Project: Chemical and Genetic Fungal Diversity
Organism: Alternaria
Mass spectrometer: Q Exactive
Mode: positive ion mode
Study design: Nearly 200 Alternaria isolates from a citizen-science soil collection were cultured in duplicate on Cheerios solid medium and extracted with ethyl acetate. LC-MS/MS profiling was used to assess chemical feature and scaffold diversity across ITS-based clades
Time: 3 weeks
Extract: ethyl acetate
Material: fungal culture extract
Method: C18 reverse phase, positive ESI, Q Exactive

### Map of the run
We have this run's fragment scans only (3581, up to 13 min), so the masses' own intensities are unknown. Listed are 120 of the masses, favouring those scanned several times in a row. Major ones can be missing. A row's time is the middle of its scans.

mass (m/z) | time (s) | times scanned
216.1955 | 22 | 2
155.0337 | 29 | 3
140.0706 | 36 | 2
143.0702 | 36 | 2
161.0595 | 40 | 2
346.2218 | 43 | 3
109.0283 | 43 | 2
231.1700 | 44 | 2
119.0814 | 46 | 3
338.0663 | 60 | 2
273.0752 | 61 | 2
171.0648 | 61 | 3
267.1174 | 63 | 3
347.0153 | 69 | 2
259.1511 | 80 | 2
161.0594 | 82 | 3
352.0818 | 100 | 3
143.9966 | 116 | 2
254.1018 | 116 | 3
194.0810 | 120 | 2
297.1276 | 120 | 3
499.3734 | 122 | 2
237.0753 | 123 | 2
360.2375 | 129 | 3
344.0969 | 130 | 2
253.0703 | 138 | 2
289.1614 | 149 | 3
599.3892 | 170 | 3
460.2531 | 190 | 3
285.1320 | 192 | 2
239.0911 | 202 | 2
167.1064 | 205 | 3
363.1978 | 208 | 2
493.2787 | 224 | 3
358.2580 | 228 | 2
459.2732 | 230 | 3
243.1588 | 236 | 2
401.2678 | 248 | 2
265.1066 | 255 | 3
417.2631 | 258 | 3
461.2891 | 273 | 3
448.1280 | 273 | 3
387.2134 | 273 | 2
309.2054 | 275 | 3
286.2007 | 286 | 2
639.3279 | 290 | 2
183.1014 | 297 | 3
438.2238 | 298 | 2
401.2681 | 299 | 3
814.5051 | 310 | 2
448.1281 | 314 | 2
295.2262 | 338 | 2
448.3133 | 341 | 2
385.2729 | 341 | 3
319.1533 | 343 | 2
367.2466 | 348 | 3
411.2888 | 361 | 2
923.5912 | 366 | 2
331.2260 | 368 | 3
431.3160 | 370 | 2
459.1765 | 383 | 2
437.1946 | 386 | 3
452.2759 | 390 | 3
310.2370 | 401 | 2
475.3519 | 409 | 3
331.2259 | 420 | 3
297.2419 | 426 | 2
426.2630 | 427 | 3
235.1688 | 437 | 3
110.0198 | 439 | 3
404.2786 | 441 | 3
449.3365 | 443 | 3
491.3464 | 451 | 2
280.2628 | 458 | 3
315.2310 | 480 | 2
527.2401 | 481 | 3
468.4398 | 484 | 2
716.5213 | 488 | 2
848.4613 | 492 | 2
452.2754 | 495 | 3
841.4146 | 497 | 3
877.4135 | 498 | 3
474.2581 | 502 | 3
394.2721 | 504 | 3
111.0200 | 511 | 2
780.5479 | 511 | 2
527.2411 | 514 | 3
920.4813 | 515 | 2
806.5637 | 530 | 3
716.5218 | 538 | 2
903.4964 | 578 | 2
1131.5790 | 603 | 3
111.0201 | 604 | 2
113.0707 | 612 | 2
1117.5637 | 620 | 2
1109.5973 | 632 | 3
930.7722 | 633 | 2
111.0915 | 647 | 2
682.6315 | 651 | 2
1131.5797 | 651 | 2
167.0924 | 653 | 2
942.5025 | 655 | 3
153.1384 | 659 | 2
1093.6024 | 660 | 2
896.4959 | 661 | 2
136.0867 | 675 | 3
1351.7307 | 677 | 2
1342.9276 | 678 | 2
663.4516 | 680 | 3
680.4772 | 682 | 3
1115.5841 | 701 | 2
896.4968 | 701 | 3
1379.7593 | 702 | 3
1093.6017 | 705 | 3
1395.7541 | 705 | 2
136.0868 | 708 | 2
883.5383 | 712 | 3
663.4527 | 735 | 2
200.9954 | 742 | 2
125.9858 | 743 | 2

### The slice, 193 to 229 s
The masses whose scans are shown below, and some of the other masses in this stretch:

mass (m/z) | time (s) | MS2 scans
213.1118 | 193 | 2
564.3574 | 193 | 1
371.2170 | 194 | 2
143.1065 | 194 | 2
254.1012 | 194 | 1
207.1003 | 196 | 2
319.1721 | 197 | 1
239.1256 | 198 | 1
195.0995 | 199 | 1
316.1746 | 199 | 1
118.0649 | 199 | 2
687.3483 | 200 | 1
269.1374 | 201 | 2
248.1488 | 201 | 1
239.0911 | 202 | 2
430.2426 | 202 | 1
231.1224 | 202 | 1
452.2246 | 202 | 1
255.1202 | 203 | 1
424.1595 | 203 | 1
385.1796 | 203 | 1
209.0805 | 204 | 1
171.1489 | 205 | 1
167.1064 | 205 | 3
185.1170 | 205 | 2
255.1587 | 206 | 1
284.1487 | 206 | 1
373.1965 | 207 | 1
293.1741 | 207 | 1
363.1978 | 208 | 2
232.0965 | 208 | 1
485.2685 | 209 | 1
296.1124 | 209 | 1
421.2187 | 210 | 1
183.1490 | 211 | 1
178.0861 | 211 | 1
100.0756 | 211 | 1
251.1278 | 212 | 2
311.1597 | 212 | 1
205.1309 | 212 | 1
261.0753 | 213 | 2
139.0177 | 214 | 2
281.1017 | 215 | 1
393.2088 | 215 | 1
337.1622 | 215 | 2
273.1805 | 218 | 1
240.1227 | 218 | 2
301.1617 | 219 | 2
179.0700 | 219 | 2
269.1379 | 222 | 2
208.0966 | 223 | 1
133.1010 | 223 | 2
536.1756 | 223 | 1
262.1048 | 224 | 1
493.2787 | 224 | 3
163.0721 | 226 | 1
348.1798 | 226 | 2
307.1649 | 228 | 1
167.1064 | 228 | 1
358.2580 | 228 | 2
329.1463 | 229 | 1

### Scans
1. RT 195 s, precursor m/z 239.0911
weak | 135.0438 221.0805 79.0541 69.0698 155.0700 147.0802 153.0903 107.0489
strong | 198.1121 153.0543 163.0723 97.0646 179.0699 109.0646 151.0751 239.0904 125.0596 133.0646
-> Losses from the precursor: H2O to 221.0805, C2H4O2 to 179.0699. Assigned product ions: 179.0699 C10H11O3+, 153.0543 C8H9O3+, 109.0646 C7H9O+, 97.0646 C6H9O+. C12H15O5+; most likely C12H14O5 as [M+H]+. No structure assigned.

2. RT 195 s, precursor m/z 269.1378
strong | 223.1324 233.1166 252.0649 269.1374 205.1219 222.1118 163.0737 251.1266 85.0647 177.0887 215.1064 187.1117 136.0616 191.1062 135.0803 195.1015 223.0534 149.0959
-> C14H21O5+; most likely C14H20O5 as [M+H]+. No structure assigned.

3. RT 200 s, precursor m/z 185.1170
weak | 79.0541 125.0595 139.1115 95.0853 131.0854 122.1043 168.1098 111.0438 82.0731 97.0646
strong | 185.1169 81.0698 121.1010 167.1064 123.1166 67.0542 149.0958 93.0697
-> C10H17O3+; most likely C10H16O3 as [M+H]+. No structure assigned.

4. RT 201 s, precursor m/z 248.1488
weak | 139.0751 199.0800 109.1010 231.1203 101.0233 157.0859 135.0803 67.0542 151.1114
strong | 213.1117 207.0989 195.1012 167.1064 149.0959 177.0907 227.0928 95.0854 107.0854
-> Fragments: 213.1117 C11H17O4+, 195.1012 C11H15O3+. C11H22NO5+; most likely C11H18O5 as [M+NH4]+. No structure assigned.
Chance of each structure for C11H18O5 [M+NH4]+:
  0.09 4-oxoundecanedioic acid, O=C(O)CCCCCCC(=O)CCC(=O)O (in silico)
  0.04 9-hydroxyhexylitaconic acid, C=C(C(=O)O)C(CCCCC(C)O)C(=O)O
  0.87 other

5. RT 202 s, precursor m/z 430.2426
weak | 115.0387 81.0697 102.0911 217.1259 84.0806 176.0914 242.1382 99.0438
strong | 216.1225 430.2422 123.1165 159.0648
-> The ion is C21H36NO8+.

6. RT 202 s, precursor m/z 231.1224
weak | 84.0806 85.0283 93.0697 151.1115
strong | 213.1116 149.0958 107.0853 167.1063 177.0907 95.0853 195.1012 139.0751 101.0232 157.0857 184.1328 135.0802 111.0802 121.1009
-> Elutes with scan 4, and the two masses fit one molecule, C11H18O5, as [M+NH4]+ there and [M+H]+ here. That would make the ion C11H19O5+.

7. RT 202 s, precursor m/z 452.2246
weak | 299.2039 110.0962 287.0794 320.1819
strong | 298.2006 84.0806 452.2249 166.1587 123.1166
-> Fragment formulas: 298.2006 C16H28NO4+, 166.1587 C11H20N+, 123.1166 C9H15+, 110.0962 C7H12N+, 84.0806 C5H10N+. Tentatively COC(=O)CCC(=O)OCCN1C(C)(C)CC(OC(=O)CCC(=O)OC)CC1(C)C (C21H35NO8, [M+Na]+).
Chance of each structure for C21H35NO8 [M+Na]+:
  0.52 COC(=O)CCC(=O)OCCN1C(C)(C)CC(OC(=O)CCC(=O)OC)CC1(C)C
  0.48 other

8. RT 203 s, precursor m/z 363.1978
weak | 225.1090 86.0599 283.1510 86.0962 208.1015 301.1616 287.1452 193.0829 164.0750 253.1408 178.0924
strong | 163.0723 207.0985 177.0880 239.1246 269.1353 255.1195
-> C13H27N6O6+; most likely C13H26N6O6 as [M+H]+. No structure assigned.
Chance of each structure for C13H26N6O6 [M+H]+:
  0.46 COCN(CO)c1nc(N(CO)COC)nc(N(COC)COC)n1
  0.23 COCN(COC)c1nc(N(CO)CO)nc(N(COC)COC)n1
  0.31 other

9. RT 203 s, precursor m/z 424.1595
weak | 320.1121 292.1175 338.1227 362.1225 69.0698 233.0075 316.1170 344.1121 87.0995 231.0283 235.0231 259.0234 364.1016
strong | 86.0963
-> Fragments: 320.1121 C16H18NO6+, 86.0963 C5H12N+. C20H26NO9+; most likely C20H25NO9 as [M+H]+. No structure assigned.

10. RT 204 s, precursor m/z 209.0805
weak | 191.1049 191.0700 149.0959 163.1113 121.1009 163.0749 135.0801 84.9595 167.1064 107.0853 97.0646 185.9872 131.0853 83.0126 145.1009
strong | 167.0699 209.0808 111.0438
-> The ion is C11H13O4+.

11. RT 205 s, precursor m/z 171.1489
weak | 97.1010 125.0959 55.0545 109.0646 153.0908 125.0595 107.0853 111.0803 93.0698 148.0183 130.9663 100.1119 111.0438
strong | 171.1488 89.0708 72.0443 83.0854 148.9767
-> C9H19N2O+; most likely C9H18N2O as [M+H]+. No structure assigned.

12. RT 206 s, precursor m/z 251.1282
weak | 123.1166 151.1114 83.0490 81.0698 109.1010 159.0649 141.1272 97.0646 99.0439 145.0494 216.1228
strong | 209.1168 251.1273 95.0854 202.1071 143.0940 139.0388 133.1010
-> Losses from the precursor: C2H2O to 209.1168. Small ions: 151.1114 C10H15O+, 139.0388 C7H7O3+, 133.1010 C10H13+, 123.1166 C9H15+, 95.0854 C7H11+. Formula: undetermined. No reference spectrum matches.

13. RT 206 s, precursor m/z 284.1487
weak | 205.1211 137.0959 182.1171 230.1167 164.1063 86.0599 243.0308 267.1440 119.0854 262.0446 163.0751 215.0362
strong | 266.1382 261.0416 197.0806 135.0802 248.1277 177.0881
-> The ion is C14H22NO5+.

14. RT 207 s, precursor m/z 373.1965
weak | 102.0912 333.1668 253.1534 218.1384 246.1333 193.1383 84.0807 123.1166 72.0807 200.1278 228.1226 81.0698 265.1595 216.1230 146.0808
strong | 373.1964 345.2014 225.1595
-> The ion is C17H29N2O7+.

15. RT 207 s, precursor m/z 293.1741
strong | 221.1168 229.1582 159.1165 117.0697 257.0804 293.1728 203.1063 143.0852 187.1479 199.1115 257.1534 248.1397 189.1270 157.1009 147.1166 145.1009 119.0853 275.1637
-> The ion is C17H25O4+.

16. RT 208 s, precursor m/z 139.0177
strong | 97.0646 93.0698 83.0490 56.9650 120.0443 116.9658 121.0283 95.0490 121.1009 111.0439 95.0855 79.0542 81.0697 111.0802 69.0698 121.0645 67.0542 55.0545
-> Small ions: 55.0545 C4H7+. Formula: undetermined. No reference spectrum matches.

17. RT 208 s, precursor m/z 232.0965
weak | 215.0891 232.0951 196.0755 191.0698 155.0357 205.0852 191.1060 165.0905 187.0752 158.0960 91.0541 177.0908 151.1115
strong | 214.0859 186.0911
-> C13H14NO3+; most likely C13H13NO3 as [M+H]+. No structure assigned.

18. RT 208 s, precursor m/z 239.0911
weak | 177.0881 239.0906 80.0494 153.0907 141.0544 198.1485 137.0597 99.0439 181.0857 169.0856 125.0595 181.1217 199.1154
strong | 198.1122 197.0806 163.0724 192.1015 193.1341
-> Losses from the precursor: C2H2O to 197.0806. The ion is C12H15O5+. This scan alone may not settle the call. Much of the strong signal is not assigned to this ion.

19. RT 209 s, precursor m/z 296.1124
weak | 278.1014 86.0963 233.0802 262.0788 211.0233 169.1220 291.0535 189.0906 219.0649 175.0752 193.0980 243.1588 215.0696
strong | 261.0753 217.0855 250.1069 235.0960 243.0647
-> Fragments: 261.0753 C14H13O5+, 250.1069 C13H16NO4+, 217.0855 C13H13O3+. The ion is C14H18NO6+.

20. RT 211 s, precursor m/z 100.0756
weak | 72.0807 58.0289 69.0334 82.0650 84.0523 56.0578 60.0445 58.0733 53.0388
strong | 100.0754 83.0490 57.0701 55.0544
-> The ion is C5H10NO+.

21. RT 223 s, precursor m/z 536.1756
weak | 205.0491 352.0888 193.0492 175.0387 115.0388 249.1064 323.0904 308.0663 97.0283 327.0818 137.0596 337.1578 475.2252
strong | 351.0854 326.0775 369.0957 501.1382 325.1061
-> Losses from the precursor: H2O + NH3 to 501.1382. C25H30NO12+; most likely C25H26O12 as [M+NH4]+. No structure assigned.

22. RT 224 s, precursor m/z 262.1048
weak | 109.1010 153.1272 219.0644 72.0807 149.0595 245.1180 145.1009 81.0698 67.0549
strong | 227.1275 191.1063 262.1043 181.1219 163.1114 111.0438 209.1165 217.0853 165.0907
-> C12H17NNaO4+; most likely C12H17NO4 as [M+Na]+. No structure assigned. This scan alone may not settle the call.
Chance of each structure for C12H17NO4 [M+Na]+:
  0.14 Dihydroisoflavipucine, Cc1cc2c(c(=O)[nH]1)OC(C(O)CC(C)C)O2
  0.86 other

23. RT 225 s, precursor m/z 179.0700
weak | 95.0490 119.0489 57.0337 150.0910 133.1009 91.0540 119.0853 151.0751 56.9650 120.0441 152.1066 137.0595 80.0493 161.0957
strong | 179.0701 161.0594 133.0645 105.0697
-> Losses from the precursor: H2O to 161.0594, CH2O2 to 133.0645, C2H4O2 to 119.0489, C2H2O3 to 105.0697. Fragment formulas: 161.0594 C10H9O2+, 133.0645 C9H9O+. C10H11O3+; most likely C10H10O3 as [M+H]+. No structure assigned.

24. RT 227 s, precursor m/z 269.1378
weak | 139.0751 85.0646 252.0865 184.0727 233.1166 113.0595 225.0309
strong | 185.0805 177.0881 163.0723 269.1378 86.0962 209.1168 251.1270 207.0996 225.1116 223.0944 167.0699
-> Losses from the precursor: H2O to 251.1270, 2 H2O to 233.1166, C2H4O2 to 209.1168. Small ions: 113.0595 C6H9O2+, 86.0962 C5H12N+, 85.0646 C5H9O+. Formula: undetermined. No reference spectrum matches.

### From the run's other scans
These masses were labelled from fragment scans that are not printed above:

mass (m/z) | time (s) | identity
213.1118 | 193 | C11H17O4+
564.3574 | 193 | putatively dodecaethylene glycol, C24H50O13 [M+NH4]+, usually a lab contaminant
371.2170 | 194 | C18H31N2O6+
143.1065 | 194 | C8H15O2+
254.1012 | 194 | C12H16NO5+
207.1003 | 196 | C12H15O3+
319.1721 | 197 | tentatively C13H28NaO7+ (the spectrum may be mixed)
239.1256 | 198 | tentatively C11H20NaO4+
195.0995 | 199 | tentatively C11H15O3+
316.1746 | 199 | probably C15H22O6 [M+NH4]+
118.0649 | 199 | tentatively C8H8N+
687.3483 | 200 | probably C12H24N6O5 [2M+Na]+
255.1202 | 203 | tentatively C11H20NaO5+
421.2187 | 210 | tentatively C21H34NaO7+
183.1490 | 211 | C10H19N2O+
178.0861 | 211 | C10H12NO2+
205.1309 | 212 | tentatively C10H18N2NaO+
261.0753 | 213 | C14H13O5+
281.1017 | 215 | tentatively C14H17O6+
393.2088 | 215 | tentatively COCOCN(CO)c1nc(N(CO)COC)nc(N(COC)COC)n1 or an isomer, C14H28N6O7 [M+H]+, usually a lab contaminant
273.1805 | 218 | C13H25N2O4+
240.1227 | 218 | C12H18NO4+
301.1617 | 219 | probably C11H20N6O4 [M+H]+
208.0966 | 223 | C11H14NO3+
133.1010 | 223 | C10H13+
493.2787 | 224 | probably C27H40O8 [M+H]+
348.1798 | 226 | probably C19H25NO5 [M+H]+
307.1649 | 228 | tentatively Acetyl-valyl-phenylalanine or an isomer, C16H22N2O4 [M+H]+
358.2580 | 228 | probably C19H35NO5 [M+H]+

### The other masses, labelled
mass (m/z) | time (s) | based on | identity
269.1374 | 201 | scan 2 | probably C14H20O5 [M+H]+
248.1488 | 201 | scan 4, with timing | probably [M+NH4]+ of the molecule that gives 231.1224 (C11H18O5)
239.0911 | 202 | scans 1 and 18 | probably C12H14O5 [M+H]+
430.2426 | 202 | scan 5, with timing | probably [M+H]+ of the molecule that gives 452.2246 (C21H35NO8), usually a lab contaminant
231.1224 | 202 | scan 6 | probably C11H18O5 [M+H]+
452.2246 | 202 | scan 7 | tentatively COC(=O)CCC(=O)OCCN1C(C)(C)CC(OC(=O)CCC(=O)OC)CC1(C)C, C21H35NO8 [M+Na]+, usually a lab contaminant
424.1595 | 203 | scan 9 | probably C20H25NO9 [M+H]+
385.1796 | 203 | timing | probably [M+Na]+ of the molecule that gives 363.1978 (C13H26N6O6)
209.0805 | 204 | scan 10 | C11H13O4+
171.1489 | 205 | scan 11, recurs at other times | probably C9H18N2O [M+H]+ (perhaps background, or a peak's tail)
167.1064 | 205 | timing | probably [M+H-H2O]+ of the molecule that gives 185.1170 (C10H16O3)
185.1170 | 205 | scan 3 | probably C10H16O3 [M+H]+
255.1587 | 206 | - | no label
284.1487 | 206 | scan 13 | C14H22NO5+
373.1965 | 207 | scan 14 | C17H29N2O7+
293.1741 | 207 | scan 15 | C17H25O4+
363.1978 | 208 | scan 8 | probably C13H26N6O6 [M+H]+
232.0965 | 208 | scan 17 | probably C13H13NO3 [M+H]+
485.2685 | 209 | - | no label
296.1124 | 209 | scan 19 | C14H18NO6+
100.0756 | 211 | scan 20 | C5H10NO+
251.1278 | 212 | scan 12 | no label
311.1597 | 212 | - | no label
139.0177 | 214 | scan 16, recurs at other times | no label (perhaps background, or a peak's tail)
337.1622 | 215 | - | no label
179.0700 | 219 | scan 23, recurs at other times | probably C10H10O3 [M+H]+ (perhaps background, or a peak's tail)
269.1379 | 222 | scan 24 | no label
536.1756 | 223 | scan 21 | probably C25H26O12 [M+NH4]+
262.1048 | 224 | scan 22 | probably C12H17NO4 [M+Na]+
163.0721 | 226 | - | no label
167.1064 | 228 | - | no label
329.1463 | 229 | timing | probably [M+Na]+ of the molecule that gives 307.1649 (tentatively Acetyl-valyl-phenylalanine or an isomer)

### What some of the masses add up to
- At 202 s, 2 masses probably come from one molecule, C11H18O5: 231.1224 [M+H]+ and 248.1488 [M+NH4]+.
- At 202 s, 2 masses probably come from one molecule, tentatively COC(=O)CCC(=O)OCCN1C(C)(C)CC(OC(=O)CCC(=O)OC)CC1(C)C (C21H35NO8), usually a lab contaminant: 452.2246 [M+Na]+ and 430.2426 [M+H]+.
- At 205 s, 2 masses probably come from one molecule, C10H16O3: 185.1170 [M+H]+ and 167.1064 [M+H-H2O]+.
- At 208 s, 2 masses probably come from one molecule, C13H26N6O6: 363.1978 [M+H]+ and 385.1796 [M+Na]+.
- At 228 s, 2 masses probably come from one molecule, tentatively Acetyl-valyl-phenylalanine or an isomer (C16H22N2O4): 307.1649 [M+H]+ and 329.1463 [M+Na]+.